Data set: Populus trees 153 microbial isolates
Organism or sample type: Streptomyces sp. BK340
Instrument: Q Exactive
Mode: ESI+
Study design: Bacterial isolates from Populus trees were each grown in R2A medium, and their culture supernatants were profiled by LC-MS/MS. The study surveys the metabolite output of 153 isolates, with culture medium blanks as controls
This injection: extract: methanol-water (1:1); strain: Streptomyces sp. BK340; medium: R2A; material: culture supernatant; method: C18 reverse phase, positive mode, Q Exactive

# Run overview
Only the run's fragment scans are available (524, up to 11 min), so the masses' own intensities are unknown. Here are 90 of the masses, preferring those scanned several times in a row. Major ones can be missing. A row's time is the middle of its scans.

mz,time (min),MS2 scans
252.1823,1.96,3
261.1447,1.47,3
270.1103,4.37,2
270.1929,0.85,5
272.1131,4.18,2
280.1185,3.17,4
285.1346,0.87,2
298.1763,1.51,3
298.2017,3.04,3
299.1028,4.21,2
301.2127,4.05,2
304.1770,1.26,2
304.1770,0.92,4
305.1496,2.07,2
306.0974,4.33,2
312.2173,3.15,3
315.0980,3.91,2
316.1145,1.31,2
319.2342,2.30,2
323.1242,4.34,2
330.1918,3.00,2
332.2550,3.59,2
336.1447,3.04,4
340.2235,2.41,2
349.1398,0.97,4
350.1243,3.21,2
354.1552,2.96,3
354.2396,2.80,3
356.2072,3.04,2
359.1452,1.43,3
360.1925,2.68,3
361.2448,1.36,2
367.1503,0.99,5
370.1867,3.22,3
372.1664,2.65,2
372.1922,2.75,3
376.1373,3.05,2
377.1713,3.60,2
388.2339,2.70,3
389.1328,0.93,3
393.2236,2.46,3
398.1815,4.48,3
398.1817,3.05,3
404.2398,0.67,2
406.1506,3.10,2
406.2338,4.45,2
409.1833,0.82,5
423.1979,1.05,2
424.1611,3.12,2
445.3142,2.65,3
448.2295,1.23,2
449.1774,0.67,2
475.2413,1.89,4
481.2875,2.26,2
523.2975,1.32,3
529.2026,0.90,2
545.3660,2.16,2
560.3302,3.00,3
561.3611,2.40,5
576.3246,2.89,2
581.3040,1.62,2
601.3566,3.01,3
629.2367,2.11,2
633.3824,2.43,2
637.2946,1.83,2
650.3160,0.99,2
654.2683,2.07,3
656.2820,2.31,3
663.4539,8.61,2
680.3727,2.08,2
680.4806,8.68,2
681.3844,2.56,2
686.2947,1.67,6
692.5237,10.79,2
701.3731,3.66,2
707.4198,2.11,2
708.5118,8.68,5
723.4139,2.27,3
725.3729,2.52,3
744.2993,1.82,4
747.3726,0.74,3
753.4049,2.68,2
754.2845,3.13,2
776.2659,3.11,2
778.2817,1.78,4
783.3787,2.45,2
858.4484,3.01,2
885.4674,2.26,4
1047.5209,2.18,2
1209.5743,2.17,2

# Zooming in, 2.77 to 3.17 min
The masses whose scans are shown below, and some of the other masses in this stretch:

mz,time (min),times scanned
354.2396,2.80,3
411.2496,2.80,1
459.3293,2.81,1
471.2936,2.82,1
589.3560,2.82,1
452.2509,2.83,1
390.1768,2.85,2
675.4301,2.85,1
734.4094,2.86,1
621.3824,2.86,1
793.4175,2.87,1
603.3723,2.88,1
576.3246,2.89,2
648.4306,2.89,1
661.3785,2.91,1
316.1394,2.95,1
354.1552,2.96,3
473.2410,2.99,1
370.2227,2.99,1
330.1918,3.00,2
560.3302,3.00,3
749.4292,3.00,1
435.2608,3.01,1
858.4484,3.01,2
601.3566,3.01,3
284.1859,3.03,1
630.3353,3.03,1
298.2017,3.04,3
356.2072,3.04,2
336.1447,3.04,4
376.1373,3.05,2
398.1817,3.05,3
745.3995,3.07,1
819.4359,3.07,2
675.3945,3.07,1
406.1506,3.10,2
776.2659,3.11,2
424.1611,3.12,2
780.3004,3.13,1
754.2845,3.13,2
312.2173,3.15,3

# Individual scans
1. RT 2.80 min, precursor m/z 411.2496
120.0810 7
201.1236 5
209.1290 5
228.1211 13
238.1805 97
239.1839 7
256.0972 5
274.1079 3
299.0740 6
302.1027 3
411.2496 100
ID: By mass alone: 120.0810 C8H10N+. Formula candidates: C21H35N2O6+, score 0.10.

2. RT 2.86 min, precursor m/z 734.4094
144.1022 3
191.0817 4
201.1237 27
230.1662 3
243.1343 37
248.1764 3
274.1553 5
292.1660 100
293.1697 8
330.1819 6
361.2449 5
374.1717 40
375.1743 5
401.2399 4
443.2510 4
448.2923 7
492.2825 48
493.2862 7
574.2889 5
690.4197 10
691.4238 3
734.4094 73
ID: Likely formula C35H55N7O10 ([M+H]+, ion C35H56N7O10+). Estimated probability 0.82.
Fragment ions: 243.1343 = C11H19N2O4+; 274.1553 = C15H20N3O2+; 292.1660 = C15H22N3O3+; 330.1819 = C18H24N3O3+; 361.2449 = C16H33N4O5+; 443.2510 = C20H35N4O7+; 574.2889 = C28H40N5O8+; 690.4197 = C34H56N7O8+ loss of CO2; 734.4094 = C35H56N7O10+ precursor
Ranked candidates for C35H55N7O10 [M+H]+: CC(=O)N(O)CCCCCNC(=O)CCC(=O)N(O)CCCCCNC(=O)CCC(=O)N(O)CCCCCNC(=O)Cc1c[nH]c2ccc(O)cc12 20%; not listed 80%

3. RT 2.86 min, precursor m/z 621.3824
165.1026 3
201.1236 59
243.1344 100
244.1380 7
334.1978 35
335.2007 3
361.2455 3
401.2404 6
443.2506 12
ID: Best ion formula, uncertain: C27H53N6O10+. This ion alone may not settle the call. Estimated probability 0.50.
Fragment ions: 243.1344 = C11H19N2O4+; 334.1978 = C14H28N3O6+; 401.2404 = C18H33N4O6+; 443.2506 = C20H35N4O7+

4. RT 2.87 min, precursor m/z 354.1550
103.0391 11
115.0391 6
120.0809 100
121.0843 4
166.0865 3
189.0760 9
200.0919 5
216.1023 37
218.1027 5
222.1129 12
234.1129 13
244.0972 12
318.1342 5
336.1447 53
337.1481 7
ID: Likely formula C17H23NO7 ([M+H]+, ion C17H24NO7+). Estimated probability 1.00. Likely class: Carboxylic acids and derivatives.
Fragment ions: 103.0391 = C4H7O3+; 115.0391 = C5H7O3+; 120.0809 = C8H10N+; 189.0760 = C8H13O5+; 200.0919 = C9H14NO4+; 216.1023 = C13H14NO2+; 218.1027 = C9H16NO5+; 222.1129 = C12H16NO3+; 234.1129 = C13H16NO3+; 244.0972 = C14H14NO3+; 318.1342 = C17H20NO5+ loss of 2 H2O; 336.1447 = C17H22NO6+ loss of H2O

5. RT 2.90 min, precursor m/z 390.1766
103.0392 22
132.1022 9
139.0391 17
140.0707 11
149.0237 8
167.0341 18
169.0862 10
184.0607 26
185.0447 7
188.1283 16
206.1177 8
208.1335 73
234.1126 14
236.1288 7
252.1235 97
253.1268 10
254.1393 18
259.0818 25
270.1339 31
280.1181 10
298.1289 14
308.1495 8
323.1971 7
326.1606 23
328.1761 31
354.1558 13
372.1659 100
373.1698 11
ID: The ion is C17H28NO9+. Estimated probability 0.99. Likely class: Carboxylic acids and derivatives.
Fragment ions: 103.0392 = C4H7O3+; 132.1022 = C6H14NO2+; 139.0391 = C7H7O3+; 140.0707 = C7H10NO2+; 149.0237 = C8H5O3+; 167.0341 = C8H7O4+; 169.0862 = C9H13O3+; 184.0607 = C8H10NO4+; 185.0447 = C8H9O5+; 188.1283 = C9H18NO3+; 206.1177 = C12H16NO2+; 208.1335 = C12H18NO2+; 236.1288 = C13H18NO3+; 252.1235 = C13H18NO4+; 254.1393 = C13H20NO4+; 259.0818 = C11H15O7+; 270.1339 = C13H20NO5+; 280.1181 = C14H18NO5+; 298.1289 = C14H20NO6+ loss of C3H8O3; 308.1495 = C16H22NO5+; 326.1606 = C16H24NO6+ loss of CH2O2 + H2O; 328.1761 = C16H26NO6+ loss of CH2O3; 354.1558 = C17H24NO7+ loss of 2 H2O; 372.1659 = C17H26NO8+ loss of H2O

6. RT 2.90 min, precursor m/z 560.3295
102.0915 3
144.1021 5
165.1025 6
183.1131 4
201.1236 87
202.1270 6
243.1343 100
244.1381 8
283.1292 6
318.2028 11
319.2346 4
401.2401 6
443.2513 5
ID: Likely formula C25H45N5O9 ([M+H]+, ion C25H46N5O9+). Estimated probability 0.96.
Fragment ions: 144.1021 = C7H14NO2+; 165.1025 = C9H13N2O+; 243.1343 = C11H19N2O4+; 283.1292 = C13H19N2O5+; 318.2028 = C14H28N3O5+; 401.2401 = C18H33N4O6+; 443.2513 = C20H35N4O7+
Ranked candidates for C25H45N5O9 [M+H]+: CC(=O)N(O)CCCCCNC(=O)CCC(=O)N(O)CCCCCNC(=O)CCC(=O)N(O)CCCCC=O (in silico) 9%; CC(=O)N(O)CCCCCNC(=O)CCC(=O)N(O)CCCCCNC(=O)CCC(=O)NC(C(=O)O)C(C)C (in silico) 3%; not listed 88%

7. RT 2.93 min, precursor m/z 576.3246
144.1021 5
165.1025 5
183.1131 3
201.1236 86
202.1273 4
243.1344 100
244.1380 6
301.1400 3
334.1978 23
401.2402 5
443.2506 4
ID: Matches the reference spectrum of MFO-1. Formula C25H45N5O10, ion [M+H]+, structure CC(=O)N(O)CCCCCNC(=O)CCC(=O)N(O)CCCCCNC(=O)CCC(=O)N(O)CCCCC(=O)O. Class: Fatty Acyls.
Fragment ions: 144.1021 = C7H14NO2+ (*CCCCCN(O)C(C)=O); 165.1025 = C9H13N2O+; 183.1131 = C9H15N2O2+; 243.1344 = C11H19N2O4+ (*C(=O)CCC(=O)NCCCCCN(O)C(C)=O); 301.1400 = C13H21N2O6+; 334.1978 = C14H28N3O6+ (*N(O)CCCCCNC(=O)CCC(=O)N(O)CCCCC(=O)O); 401.2402 = C18H33N4O6+ (*CC(=O)NCCCCCN(O)C(=O)CCC(=O)NCCCCCN(O)C(C)=O); 443.2506 = C20H35N4O7+

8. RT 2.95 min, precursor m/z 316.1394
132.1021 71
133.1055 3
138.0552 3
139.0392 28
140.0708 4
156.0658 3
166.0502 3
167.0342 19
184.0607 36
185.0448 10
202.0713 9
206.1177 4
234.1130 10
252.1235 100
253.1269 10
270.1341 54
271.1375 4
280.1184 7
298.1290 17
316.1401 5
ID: Likely formula C14H21NO7 ([M+H]+, ion C14H22NO7+). Estimated probability 0.91. Likely class: Carboxylic acids and derivatives.
Fragment ions: 132.1021 = C6H14NO2+; 139.0392 = C7H7O3+; 167.0342 = C8H7O4+; 184.0607 = C8H10NO4+; 185.0448 = C8H9O5+; 202.0713 = C8H12NO5+; 206.1177 = C12H16NO2+; 234.1130 = C13H16NO3+; 252.1235 = C13H18NO4+ loss of CH2O2 + H2O; 270.1341 = C13H20NO5+ loss of CH2O2; 280.1184 = C14H18NO5+ loss of 2 H2O; 298.1290 = C14H20NO6+ loss of H2O; 316.1401 = C14H22NO7+ precursor

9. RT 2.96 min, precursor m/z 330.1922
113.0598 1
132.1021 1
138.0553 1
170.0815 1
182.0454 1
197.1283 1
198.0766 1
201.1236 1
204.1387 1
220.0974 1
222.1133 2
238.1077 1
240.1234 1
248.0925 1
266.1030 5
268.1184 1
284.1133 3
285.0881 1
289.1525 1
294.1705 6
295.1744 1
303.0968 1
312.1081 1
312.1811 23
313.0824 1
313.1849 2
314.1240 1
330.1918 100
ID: Best ion formula, uncertain: C16H28NO6+. This scan alone may not settle the call. Estimated probability 0.86.
Fragment ions: 132.1021 = C6H14NO2+; 170.0815 = C8H12NO3+; 198.0766 = C9H12NO4+; 204.1387 = C13H18NO+; 268.1184 = C13H18NO5+; 294.1705 = C16H24NO4+ loss of 2 H2O; 312.1811 = C16H26NO5+ loss of H2O; 330.1918 = C16H28NO6+ precursor

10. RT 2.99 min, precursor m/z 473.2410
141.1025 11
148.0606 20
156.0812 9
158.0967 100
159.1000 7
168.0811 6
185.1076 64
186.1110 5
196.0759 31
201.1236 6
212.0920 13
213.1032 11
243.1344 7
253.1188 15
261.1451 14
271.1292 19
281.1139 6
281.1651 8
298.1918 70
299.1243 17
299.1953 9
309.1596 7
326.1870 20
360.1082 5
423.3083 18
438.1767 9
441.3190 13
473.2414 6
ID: Likely formula C24H32N4O6 ([M+H]+, ion C24H33N4O6+). Estimated probability 0.98.
Fragment ions: 141.1025 = C7H13N2O+; 148.0606 = C5H10NO4+; 156.0812 = C11H10N+; 158.0967 = C11H12N+; 168.0811 = C12H10N+; 185.1076 = C12H13N2+; 196.0759 = C13H10NO+; 212.0920 = C10H14NO4+; 213.1032 = C13H13N2O+; 243.1344 = C11H19N2O4+; 253.1188 = C12H17N2O4+; 261.1451 = C11H21N2O5+; 271.1292 = C12H19N2O5+; 281.1139 = C13H17N2O5+; 281.1651 = C18H21N2O+; 298.1918 = C18H24N3O+; 299.1243 = C13H19N2O6+; 309.1596 = C19H21N2O2+; 326.1870 = C19H24N3O2+; 473.2414 = C24H33N4O6+ precursor

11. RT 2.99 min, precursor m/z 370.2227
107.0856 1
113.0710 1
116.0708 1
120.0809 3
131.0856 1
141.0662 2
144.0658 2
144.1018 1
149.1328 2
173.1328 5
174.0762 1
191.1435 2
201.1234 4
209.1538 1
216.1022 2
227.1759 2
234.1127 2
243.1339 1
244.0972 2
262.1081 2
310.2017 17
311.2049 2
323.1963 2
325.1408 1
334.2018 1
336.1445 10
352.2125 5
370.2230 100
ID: Best ion formula, uncertain: C19H32NO6+. Estimated probability 0.59.
Fragment ions: 107.0856 = C8H11+; 116.0708 = C5H10NO2+; 120.0809 = C8H10N+; 131.0856 = C10H11+; 144.0658 = C6H10NO3+; 144.1018 = C7H14NO2+; 149.1328 = C11H17+; 173.1328 = C13H17+; 174.0762 = C7H12NO4+; 191.1435 = C13H19O+; 209.1538 = C13H21O2+; 310.2017 = C17H28NO4+ loss of C2H4O2; 334.2018 = C19H28NO4+ loss of 2 H2O; 352.2125 = C19H30NO5+ loss of H2O; 370.2230 = C19H32NO6+ precursor

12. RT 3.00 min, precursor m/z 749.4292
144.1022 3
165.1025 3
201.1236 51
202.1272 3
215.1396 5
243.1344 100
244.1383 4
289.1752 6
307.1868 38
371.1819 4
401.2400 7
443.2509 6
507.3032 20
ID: Unknown.

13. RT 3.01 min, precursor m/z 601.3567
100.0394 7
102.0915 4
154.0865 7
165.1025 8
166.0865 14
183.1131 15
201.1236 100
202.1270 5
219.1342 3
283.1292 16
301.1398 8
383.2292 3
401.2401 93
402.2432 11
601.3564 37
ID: deferrioxamine E, C27H48N6O9, [M+H]+, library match (level 2). SMILES O=C1CCC(=O)N(O)CCCCCNC(=O)CCC(=O)N(O)CCCCCNC(=O)CCC(=O)N(O)CCCCCN1 Isomers are not excluded. (Macrolactams).
Fragment ions: 100.0394 = C4H6NO2+; 102.0915 = C5H12NO+; 154.0865 = C8H12NO2+; 165.1025 = C9H13N2O+; 166.0865 = C9H12NO2+; 183.1131 = C9H15N2O2+; 219.1342 = C9H19N2O4+; 283.1292 = C13H19N2O5+; 401.2401 = C18H33N4O6+; 601.3564 = C27H49N6O9+ precursor

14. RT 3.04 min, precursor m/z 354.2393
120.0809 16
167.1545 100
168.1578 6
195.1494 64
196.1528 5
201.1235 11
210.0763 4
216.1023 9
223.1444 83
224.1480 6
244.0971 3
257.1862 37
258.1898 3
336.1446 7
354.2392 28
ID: Likely formula C18H31N3O4 ([M+H]+, ion C18H32N3O4+). Estimated probability 0.91. Likely class: Carboxylic acids and derivatives.
Fragment ions: 120.0809 = C8H10N+; 167.1545 = C10H19N2+; 195.1494 = C11H19N2O+; 210.0763 = C10H12NO4+; 223.1444 = C12H19N2O2+; 257.1862 = C13H25N2O3+ loss of C5H7NO; 354.2392 = C18H32N3O4+ precursor

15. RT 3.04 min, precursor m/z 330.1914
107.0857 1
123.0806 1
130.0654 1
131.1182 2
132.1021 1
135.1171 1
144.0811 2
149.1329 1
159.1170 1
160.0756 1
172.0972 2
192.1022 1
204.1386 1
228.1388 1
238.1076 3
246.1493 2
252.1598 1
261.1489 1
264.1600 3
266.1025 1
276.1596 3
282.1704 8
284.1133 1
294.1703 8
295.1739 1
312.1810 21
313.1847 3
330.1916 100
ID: Likely formula C16H27NO6 ([M+H]+, ion C16H28NO6+). Estimated probability 0.76.
Fragment ions: 107.0857 = C8H11+; 123.0806 = C8H11O+; 130.0654 = C9H8N+; 132.1021 = C6H14NO2+; 135.1171 = C10H15+; 144.0811 = C10H10N+; 149.1329 = C11H17+; 159.1170 = C12H15+; 172.0972 = C8H14NO3+; 204.1386 = C13H18NO+; 228.1388 = C15H18NO+; 246.1493 = C15H20NO2+; 252.1598 = C14H22NO3+ loss of C2H6O3; 264.1600 = C15H22NO3+; 276.1596 = C16H22NO3+ loss of 3 H2O; 282.1704 = C15H24NO4+ loss of CH4O2; 294.1703 = C16H24NO4+ loss of 2 H2O; 312.1810 = C16H26NO5+ loss of H2O; 330.1916 = C16H28NO6+ precursor

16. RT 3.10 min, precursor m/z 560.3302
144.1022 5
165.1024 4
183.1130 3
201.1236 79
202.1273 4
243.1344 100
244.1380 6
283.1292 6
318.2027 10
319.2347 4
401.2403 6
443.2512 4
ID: Likely formula C25H45N5O9 ([M+H]+, ion C25H46N5O9+). Estimated probability 0.96.
Fragment ions: 144.1022 = C7H14NO2+; 243.1344 = C11H19N2O4+; 283.1292 = C13H19N2O5+; 318.2027 = C14H28N3O5+; 319.2347 = C14H31N4O4+; 401.2403 = C18H33N4O6+; 443.2512 = C20H35N4O7+
Ranked candidates for C25H45N5O9 [M+H]+: CC(=O)N(O)CCCCCNC(=O)CCC(=O)N(O)CCCCCNC(=O)CCC(=O)N(O)CCCCC=O (in silico) 9%; CC(=O)N(O)CCCCCNC(=O)CCC(=O)N(O)CCCCCNC(=O)CCC(=O)NC(C(=O)O)C(C)C (in silico) 3%; not listed 88%

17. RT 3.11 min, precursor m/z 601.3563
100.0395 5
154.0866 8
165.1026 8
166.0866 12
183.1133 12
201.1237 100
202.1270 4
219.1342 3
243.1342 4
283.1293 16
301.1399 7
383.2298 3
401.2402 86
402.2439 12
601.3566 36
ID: Neutral formula C27H48N6O9 ([M+H]+); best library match deferrioxamine E, SMILES O=C1CCC(=O)N(O)CCCCCNC(=O)CCC(=O)N(O)CCCCCNC(=O)CCC(=O)N(O)CCCCCN1. Belongs to Macrolactams.
Fragment ions: 100.0395 = C4H6NO2+; 154.0866 = C8H12NO2+; 165.1026 = C9H13N2O+; 166.0866 = C9H12NO2+; 183.1133 = C9H15N2O2+; 219.1342 = C9H19N2O4+; 383.2298 = C18H31N4O5+; 401.2402 = C18H33N4O6+; 601.3566 = C27H49N6O9+ precursor

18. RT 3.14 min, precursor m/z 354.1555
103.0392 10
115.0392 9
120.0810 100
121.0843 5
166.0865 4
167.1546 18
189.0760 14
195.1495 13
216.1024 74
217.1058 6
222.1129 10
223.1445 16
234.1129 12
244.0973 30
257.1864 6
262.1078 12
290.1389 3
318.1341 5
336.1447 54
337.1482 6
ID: Likely formula C17H23NO7 ([M+H]+, ion C17H24NO7+). Estimated probability 1.00. Likely class: Carboxylic acids and derivatives.
Fragment ions: 103.0392 = C4H7O3+; 115.0392 = C5H7O3+; 120.0810 = C8H10N+; 189.0760 = C8H13O5+; 216.1024 = C13H14NO2+; 222.1129 = C12H16NO3+; 234.1129 = C13H16NO3+; 244.0973 = C14H14NO3+; 262.1078 = C14H16NO4+ loss of C3H8O3; 318.1341 = C17H20NO5+ loss of 2 H2O; 336.1447 = C17H22NO6+ loss of H2O

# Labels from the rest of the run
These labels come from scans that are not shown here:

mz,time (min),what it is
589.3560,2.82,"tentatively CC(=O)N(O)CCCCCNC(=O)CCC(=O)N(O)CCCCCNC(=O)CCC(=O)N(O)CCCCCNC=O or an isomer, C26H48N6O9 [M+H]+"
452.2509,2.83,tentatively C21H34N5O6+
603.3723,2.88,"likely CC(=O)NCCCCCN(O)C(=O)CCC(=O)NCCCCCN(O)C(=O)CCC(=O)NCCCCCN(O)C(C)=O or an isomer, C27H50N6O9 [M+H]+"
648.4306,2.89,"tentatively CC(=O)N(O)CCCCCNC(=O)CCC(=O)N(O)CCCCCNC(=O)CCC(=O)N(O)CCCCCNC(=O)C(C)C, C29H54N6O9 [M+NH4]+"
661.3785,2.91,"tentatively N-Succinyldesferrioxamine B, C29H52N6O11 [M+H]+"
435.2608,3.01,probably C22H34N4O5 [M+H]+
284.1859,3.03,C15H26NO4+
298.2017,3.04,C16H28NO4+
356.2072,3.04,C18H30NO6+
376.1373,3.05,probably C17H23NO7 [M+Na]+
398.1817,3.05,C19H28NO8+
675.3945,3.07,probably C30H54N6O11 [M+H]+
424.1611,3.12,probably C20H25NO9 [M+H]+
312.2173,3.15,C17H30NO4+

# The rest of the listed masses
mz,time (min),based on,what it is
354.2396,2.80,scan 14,probably C18H31N3O4 [M+H]+
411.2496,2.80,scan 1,unassigned
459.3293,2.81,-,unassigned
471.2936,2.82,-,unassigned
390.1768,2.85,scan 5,C17H28NO9+
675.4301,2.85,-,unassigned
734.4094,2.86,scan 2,probably C35H55N7O10 [M+H]+
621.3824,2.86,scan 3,tentatively C27H53N6O10+
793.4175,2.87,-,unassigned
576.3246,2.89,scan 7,"putatively MFO-1, C25H45N5O10 [M+H]+"
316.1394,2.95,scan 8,probably C14H21NO7 [M+H]+
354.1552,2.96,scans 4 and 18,probably C17H23NO7 [M+H]+
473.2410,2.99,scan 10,probably C24H32N4O6 [M+H]+
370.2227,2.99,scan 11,tentatively C19H32NO6+
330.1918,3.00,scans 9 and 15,probably C16H27NO6 [M+H]+
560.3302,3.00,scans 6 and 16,probably C25H45N5O9 [M+H]+
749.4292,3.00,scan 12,unassigned
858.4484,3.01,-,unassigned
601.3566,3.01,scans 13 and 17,"putatively deferrioxamine E, C27H48N6O9 [M+H]+"
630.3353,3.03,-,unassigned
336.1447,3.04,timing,probably [M+H-H2O]+ of the molecule that gives 354.1552 (C17H23NO7)
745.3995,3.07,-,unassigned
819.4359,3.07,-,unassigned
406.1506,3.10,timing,probably [M+H-H2O]+ of the molecule that gives 424.1611 (C20H25NO9)
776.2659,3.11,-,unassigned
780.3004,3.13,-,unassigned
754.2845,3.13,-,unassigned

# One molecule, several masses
- At 2.96 min, 2 masses probably come from one molecule, C17H23NO7: 354.1552 [M+H]+ and 336.1447 [M+H-H2O]+.
- At 3.12 min, 2 masses probably come from one molecule, C20H25NO9: 424.1611 [M+H]+ and 406.1506 [M+H-H2O]+.